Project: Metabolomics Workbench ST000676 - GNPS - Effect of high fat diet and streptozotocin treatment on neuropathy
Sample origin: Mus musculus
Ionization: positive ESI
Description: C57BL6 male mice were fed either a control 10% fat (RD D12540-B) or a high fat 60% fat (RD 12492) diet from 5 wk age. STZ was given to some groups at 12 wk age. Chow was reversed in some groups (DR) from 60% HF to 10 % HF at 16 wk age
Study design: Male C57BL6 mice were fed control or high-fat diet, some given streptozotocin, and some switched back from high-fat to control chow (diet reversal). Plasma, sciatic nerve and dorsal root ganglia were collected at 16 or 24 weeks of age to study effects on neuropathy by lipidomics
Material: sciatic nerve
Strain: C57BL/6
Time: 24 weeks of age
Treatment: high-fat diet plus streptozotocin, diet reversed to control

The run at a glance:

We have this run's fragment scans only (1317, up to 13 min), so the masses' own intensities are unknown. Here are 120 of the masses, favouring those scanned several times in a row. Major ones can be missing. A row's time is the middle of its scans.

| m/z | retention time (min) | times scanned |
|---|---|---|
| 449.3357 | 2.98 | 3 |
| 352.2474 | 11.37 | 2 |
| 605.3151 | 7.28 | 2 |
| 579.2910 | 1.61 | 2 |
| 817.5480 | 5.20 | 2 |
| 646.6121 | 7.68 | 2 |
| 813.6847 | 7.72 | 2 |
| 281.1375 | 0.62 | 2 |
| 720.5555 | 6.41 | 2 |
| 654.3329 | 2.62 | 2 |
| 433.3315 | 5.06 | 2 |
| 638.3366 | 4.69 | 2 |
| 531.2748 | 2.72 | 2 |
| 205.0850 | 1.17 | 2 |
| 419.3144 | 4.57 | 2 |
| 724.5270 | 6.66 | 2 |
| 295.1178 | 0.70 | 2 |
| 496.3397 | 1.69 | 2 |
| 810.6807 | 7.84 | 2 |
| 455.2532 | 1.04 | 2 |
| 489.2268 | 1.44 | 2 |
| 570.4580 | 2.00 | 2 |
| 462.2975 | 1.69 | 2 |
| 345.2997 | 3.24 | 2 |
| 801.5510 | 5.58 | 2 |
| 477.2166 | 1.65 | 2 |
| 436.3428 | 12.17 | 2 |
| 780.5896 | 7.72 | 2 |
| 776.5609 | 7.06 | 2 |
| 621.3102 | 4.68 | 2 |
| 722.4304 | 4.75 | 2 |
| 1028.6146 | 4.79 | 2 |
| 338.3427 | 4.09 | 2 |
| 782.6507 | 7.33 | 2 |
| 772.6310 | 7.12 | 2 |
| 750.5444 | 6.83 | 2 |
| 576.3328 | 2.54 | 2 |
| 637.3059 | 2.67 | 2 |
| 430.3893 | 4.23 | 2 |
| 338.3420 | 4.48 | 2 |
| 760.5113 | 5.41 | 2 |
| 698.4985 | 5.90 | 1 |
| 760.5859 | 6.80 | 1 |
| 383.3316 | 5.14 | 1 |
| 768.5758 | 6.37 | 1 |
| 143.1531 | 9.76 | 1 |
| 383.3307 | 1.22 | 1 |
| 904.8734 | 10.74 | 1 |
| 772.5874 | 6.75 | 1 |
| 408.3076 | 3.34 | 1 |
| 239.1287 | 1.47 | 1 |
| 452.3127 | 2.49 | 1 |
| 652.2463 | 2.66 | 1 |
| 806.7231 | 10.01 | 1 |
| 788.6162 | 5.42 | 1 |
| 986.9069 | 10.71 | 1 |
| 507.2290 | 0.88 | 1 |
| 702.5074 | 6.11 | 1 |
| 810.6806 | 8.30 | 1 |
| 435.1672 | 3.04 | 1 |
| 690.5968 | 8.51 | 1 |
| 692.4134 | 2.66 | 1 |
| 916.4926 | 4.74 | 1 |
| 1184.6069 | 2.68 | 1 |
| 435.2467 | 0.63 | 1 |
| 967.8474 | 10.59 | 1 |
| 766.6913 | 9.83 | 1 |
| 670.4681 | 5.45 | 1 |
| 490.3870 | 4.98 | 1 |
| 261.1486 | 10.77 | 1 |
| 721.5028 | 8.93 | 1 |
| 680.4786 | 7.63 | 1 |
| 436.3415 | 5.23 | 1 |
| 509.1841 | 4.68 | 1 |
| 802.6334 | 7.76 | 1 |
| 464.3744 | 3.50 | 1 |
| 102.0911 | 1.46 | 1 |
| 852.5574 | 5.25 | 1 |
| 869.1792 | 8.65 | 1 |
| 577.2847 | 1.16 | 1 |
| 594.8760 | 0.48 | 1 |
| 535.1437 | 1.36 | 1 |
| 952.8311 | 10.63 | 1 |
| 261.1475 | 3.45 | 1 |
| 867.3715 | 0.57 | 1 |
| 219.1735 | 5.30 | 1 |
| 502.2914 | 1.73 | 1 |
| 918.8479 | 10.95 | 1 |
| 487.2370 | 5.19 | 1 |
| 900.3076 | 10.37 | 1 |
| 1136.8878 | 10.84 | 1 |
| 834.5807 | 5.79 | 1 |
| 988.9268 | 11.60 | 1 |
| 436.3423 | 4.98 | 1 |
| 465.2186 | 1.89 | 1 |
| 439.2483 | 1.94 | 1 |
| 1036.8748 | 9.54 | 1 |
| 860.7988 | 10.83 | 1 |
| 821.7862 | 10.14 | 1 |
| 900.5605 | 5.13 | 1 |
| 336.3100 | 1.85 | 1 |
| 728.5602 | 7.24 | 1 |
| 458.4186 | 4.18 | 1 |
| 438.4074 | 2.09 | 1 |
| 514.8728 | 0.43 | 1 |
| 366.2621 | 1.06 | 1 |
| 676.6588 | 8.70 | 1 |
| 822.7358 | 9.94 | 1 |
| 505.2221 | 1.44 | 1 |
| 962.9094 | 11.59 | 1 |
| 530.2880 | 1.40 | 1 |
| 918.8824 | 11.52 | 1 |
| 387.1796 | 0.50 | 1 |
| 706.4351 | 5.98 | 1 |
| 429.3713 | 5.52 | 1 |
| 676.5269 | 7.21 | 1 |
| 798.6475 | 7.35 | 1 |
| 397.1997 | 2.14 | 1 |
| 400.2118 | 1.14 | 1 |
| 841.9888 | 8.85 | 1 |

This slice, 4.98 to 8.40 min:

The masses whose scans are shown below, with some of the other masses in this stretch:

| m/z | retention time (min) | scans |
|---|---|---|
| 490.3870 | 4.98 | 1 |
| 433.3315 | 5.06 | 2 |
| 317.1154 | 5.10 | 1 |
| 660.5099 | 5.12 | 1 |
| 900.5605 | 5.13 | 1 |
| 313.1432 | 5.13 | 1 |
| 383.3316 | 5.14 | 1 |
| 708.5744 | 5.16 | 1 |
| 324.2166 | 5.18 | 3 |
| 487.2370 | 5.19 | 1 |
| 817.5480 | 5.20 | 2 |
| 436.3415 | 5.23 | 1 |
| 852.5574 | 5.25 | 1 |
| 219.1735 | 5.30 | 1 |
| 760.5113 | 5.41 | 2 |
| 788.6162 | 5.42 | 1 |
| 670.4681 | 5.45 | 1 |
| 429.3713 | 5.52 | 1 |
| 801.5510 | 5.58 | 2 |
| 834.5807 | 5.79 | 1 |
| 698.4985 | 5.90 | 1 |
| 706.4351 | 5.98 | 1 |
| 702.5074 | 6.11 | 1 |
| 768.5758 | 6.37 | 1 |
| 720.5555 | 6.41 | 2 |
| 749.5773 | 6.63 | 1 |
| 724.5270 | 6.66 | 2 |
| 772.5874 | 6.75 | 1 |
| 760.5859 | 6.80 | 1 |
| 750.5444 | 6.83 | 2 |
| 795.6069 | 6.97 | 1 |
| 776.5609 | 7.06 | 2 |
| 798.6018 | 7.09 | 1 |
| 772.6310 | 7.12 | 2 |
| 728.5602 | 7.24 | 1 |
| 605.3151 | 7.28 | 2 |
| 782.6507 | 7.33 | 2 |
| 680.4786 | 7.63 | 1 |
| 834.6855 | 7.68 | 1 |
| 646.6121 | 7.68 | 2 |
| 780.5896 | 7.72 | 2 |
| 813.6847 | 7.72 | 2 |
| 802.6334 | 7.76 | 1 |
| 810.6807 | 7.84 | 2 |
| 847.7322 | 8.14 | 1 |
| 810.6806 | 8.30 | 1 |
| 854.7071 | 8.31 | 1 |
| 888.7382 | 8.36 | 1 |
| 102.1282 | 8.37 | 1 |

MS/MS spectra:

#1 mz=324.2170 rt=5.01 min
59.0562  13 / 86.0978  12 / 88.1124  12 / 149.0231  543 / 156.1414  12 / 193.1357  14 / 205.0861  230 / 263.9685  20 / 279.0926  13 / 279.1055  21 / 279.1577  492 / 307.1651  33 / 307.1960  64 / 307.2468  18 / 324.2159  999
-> Composition C18H30NO4+; not identified further. A better scan would help confirm this.
Peak formulas, by exact mass: 149.0231 C8H5O3+; 279.1577 C16H23O4+; 324.2159 C18H30NO4+ (precursor)

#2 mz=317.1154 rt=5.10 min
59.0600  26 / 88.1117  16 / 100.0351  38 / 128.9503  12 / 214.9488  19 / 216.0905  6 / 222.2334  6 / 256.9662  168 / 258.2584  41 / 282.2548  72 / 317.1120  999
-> By mass alone: 88.1117 C5H14N+, 59.0600 C2H7N2+.

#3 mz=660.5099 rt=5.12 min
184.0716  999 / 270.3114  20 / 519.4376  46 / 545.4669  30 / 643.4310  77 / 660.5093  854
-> Candidate ion formulas, none certain: C42H66N3O3+, score 0.10.

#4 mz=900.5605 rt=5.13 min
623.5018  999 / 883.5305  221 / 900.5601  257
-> Ion C47H83NO13P+, likely [M+NH4]+ of C47H79O13P; structure open.
Peak formulas, by exact mass: 883.5305 C47H80O13P+; 900.5601 C47H83NO13P+ (precursor)

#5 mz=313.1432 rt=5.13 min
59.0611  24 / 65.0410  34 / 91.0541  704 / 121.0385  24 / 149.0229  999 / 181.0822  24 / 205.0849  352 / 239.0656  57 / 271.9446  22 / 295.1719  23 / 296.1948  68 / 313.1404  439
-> Likely Benzyl butyl phthalate, CCCCOC(=O)c1ccccc1C(=O)OCc1ccccc1 or a close isomer (C19H20O4, [M+H]+).
Peak formulas, by exact mass: 91.0541 C7H7+; 149.0229 C8H5O3+; 205.0849 C12H13O3+; 313.1404 C19H21O4+ (precursor)

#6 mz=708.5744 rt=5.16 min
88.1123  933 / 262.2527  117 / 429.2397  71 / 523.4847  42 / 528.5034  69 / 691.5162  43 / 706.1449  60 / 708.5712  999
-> Tentative composition C42H78NO7+. This ion alone may not settle the call.
Peak formulas, by exact mass: 88.1123 C5H14N+; 262.2527 C18H32N+; 708.5712 C42H78NO7+ (precursor)

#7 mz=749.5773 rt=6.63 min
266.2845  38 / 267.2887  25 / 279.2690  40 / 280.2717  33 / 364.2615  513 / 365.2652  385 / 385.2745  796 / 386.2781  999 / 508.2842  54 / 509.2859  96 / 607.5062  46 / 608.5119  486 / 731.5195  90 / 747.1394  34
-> Candidate ion formulas, none certain: C40H82N2O8P+, score 0.12.

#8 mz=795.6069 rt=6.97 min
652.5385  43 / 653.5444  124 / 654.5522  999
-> Tentative composition C46H85NO7P+. What was isolated is the M+1 isotope of that ion.

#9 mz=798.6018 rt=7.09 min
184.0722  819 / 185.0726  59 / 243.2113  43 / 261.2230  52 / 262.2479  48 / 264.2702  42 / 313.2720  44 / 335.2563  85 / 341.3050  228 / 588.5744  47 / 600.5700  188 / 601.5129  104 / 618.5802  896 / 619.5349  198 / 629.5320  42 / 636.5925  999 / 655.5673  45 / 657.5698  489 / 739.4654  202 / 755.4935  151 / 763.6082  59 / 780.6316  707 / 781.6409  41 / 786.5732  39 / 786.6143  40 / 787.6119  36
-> Tentative composition C45H85NO8P+.
Peak formulas, by exact mass: 184.0722 C5H15NO4P+; 243.2113 C18H27+; 313.2720 C19H37O3+; 335.2563 C21H35O3+; 341.3050 C21H41O3+; 600.5700 C40H74NO2+; 618.5802 C40H76NO3+; 636.5925 C40H78NO4+; 655.5673 C43H75O4+

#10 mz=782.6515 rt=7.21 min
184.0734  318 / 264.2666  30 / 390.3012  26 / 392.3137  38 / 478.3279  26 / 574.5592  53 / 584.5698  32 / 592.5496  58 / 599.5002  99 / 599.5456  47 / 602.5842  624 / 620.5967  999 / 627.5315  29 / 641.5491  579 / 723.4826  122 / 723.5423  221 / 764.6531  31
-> Neutral losses: C6H10O5 to 620.5967, C6H12O6 to 602.5842.

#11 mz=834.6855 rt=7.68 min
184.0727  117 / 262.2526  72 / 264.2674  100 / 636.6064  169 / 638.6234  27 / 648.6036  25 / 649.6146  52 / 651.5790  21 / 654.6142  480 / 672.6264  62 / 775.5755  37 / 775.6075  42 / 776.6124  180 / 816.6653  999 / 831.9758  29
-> A weak lead: HexCer 44:4;O2, C50H91NO8, [M+H]+.
Peak formulas, by exact mass: 262.2526 C18H32N+; 264.2674 C18H34N+; 636.6064 C44H78NO+; 672.6264 C44H82NO3+; 775.6075 C47H83O8+; 776.6124 C47H84O8+•; 816.6653 C50H90NO7+

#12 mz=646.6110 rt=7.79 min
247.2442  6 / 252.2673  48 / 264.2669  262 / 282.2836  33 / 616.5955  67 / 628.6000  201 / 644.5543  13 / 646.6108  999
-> A weak lead: Cer 42:3;O2, C42H79NO3, [M+H]+.
Peak formulas, by exact mass: 252.2673 C17H34N+; 264.2669 C18H34N+; 628.6000 C42H78NO2+; 646.6108 C42H80NO3+ (precursor)

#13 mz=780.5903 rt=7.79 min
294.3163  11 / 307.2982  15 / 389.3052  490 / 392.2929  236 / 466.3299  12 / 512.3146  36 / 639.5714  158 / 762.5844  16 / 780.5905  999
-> A weak lead: PE O-40:5, C45H82NO7P, [M+H]+.
Peak formulas, by exact mass: 389.3052 C25H41O3+; 512.3146 C27H47NO6P+; 639.5714 C43H75O3+; 780.5905 C45H83NO7P+ (precursor)

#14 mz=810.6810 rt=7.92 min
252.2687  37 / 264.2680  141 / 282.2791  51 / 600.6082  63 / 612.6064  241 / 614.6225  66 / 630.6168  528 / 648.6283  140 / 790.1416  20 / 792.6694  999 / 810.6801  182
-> A weak lead: HexCer 42:2;O2, C48H91NO8, [M+H]+.
Peak formulas, by exact mass: 264.2680 C18H34N+; 282.2791 C18H36NO+; 600.6082 C41H78NO+; 612.6064 C42H78NO+; 614.6225 C42H80NO+; 630.6168 C42H80NO2+; 648.6283 C42H82NO3+; 792.6694 C48H90NO7+; 810.6801 C48H92NO8+ (precursor)

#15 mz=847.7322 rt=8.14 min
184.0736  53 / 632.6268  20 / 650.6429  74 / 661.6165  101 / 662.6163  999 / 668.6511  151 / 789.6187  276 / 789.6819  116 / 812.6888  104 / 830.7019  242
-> Tentative composition C48H99N2O9+. This ion alone may not settle the call.

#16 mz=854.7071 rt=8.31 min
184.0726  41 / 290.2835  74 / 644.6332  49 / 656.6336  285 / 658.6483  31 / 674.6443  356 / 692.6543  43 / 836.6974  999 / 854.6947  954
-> A weak lead: HexCer 44:2;O3, C50H95NO9, [M+H]+.
Peak formulas, by exact mass: 290.2835 C20H36N+; 644.6332 C43H82NO2+; 656.6336 C44H82NO2+; 674.6443 C44H84NO3+; 692.6543 C44H86NO4+; 836.6974 C50H94NO8+

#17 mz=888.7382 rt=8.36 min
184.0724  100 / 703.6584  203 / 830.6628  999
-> A weak lead: PC 43:0, C51H102NO8P, [M+H]+.
Peak formulas, by exact mass: 184.0724 C5H15NO4P+; 703.6584 C46H87O4+; 830.6628 C47H93NO8P+

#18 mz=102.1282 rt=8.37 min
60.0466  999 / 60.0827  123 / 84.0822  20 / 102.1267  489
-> Tentative composition C6H16N+.

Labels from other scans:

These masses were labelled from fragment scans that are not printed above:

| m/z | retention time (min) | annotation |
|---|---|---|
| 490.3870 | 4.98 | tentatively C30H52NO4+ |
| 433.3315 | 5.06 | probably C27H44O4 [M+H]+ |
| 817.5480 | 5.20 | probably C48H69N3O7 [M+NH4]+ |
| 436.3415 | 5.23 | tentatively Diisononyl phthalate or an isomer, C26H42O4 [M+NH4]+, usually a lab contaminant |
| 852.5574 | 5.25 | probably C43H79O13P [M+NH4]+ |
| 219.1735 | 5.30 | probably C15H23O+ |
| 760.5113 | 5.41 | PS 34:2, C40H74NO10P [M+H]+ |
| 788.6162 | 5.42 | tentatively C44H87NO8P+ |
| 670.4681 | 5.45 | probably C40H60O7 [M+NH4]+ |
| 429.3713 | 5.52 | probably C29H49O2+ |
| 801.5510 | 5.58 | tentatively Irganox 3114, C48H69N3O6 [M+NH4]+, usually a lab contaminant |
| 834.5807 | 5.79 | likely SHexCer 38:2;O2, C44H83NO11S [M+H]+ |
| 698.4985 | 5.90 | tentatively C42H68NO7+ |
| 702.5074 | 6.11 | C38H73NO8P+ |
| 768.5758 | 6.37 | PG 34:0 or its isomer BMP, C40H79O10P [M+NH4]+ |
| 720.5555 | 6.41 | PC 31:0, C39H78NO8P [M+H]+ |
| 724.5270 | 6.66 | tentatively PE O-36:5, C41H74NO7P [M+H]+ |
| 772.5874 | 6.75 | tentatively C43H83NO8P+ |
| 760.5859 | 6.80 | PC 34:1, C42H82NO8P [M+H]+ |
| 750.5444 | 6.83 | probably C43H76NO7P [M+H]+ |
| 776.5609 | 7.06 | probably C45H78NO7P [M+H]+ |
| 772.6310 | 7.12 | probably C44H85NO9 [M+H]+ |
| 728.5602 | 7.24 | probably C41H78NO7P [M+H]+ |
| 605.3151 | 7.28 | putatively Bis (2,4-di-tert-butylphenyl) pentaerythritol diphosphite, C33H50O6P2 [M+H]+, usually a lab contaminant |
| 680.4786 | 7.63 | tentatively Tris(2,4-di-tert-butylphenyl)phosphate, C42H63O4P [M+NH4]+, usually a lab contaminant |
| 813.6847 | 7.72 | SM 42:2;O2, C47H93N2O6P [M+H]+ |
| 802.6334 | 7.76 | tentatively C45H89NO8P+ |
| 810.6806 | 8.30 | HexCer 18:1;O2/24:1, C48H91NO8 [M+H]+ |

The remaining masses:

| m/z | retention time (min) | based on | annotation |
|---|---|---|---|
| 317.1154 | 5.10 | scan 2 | unknown |
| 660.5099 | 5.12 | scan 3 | unknown |
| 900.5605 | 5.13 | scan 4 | probably C47H79O13P [M+NH4]+ |
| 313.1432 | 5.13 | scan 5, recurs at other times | likely Benzyl butyl phthalate or an isomer, C19H20O4 [M+H]+, usually a lab contaminant (perhaps background, or a peak's tail) |
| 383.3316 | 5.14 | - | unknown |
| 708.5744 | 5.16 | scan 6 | tentatively C42H78NO7+ |
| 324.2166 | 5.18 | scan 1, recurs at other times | probably C18H30NO4+ (perhaps background, or a peak's tail) |
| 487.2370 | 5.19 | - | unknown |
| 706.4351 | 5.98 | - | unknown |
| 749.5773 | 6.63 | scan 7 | unknown |
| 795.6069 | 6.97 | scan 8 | perhaps an isotope peak of C46H85NO7P+ |
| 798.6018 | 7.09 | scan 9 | tentatively C45H85NO8P+ |
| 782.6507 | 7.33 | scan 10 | unknown |
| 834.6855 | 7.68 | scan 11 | tentatively HexCer 44:4;O2, C50H91NO8 [M+H]+ |
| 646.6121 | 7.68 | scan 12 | tentatively Cer 42:3;O2, C42H79NO3 [M+H]+ |
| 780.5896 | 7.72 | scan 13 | tentatively PE O-40:5, C45H82NO7P [M+H]+ |
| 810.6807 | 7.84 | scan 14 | tentatively HexCer 42:2;O2, C48H91NO8 [M+H]+ |
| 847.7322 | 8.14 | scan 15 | tentatively C48H99N2O9+ |
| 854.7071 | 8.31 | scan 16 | tentatively HexCer 44:2;O3, C50H95NO9 [M+H]+ |
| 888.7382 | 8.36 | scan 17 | tentatively PC 43:0, C51H102NO8P [M+H]+ |
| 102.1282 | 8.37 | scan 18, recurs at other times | tentatively C6H16N+ (perhaps background, or a peak's tail) |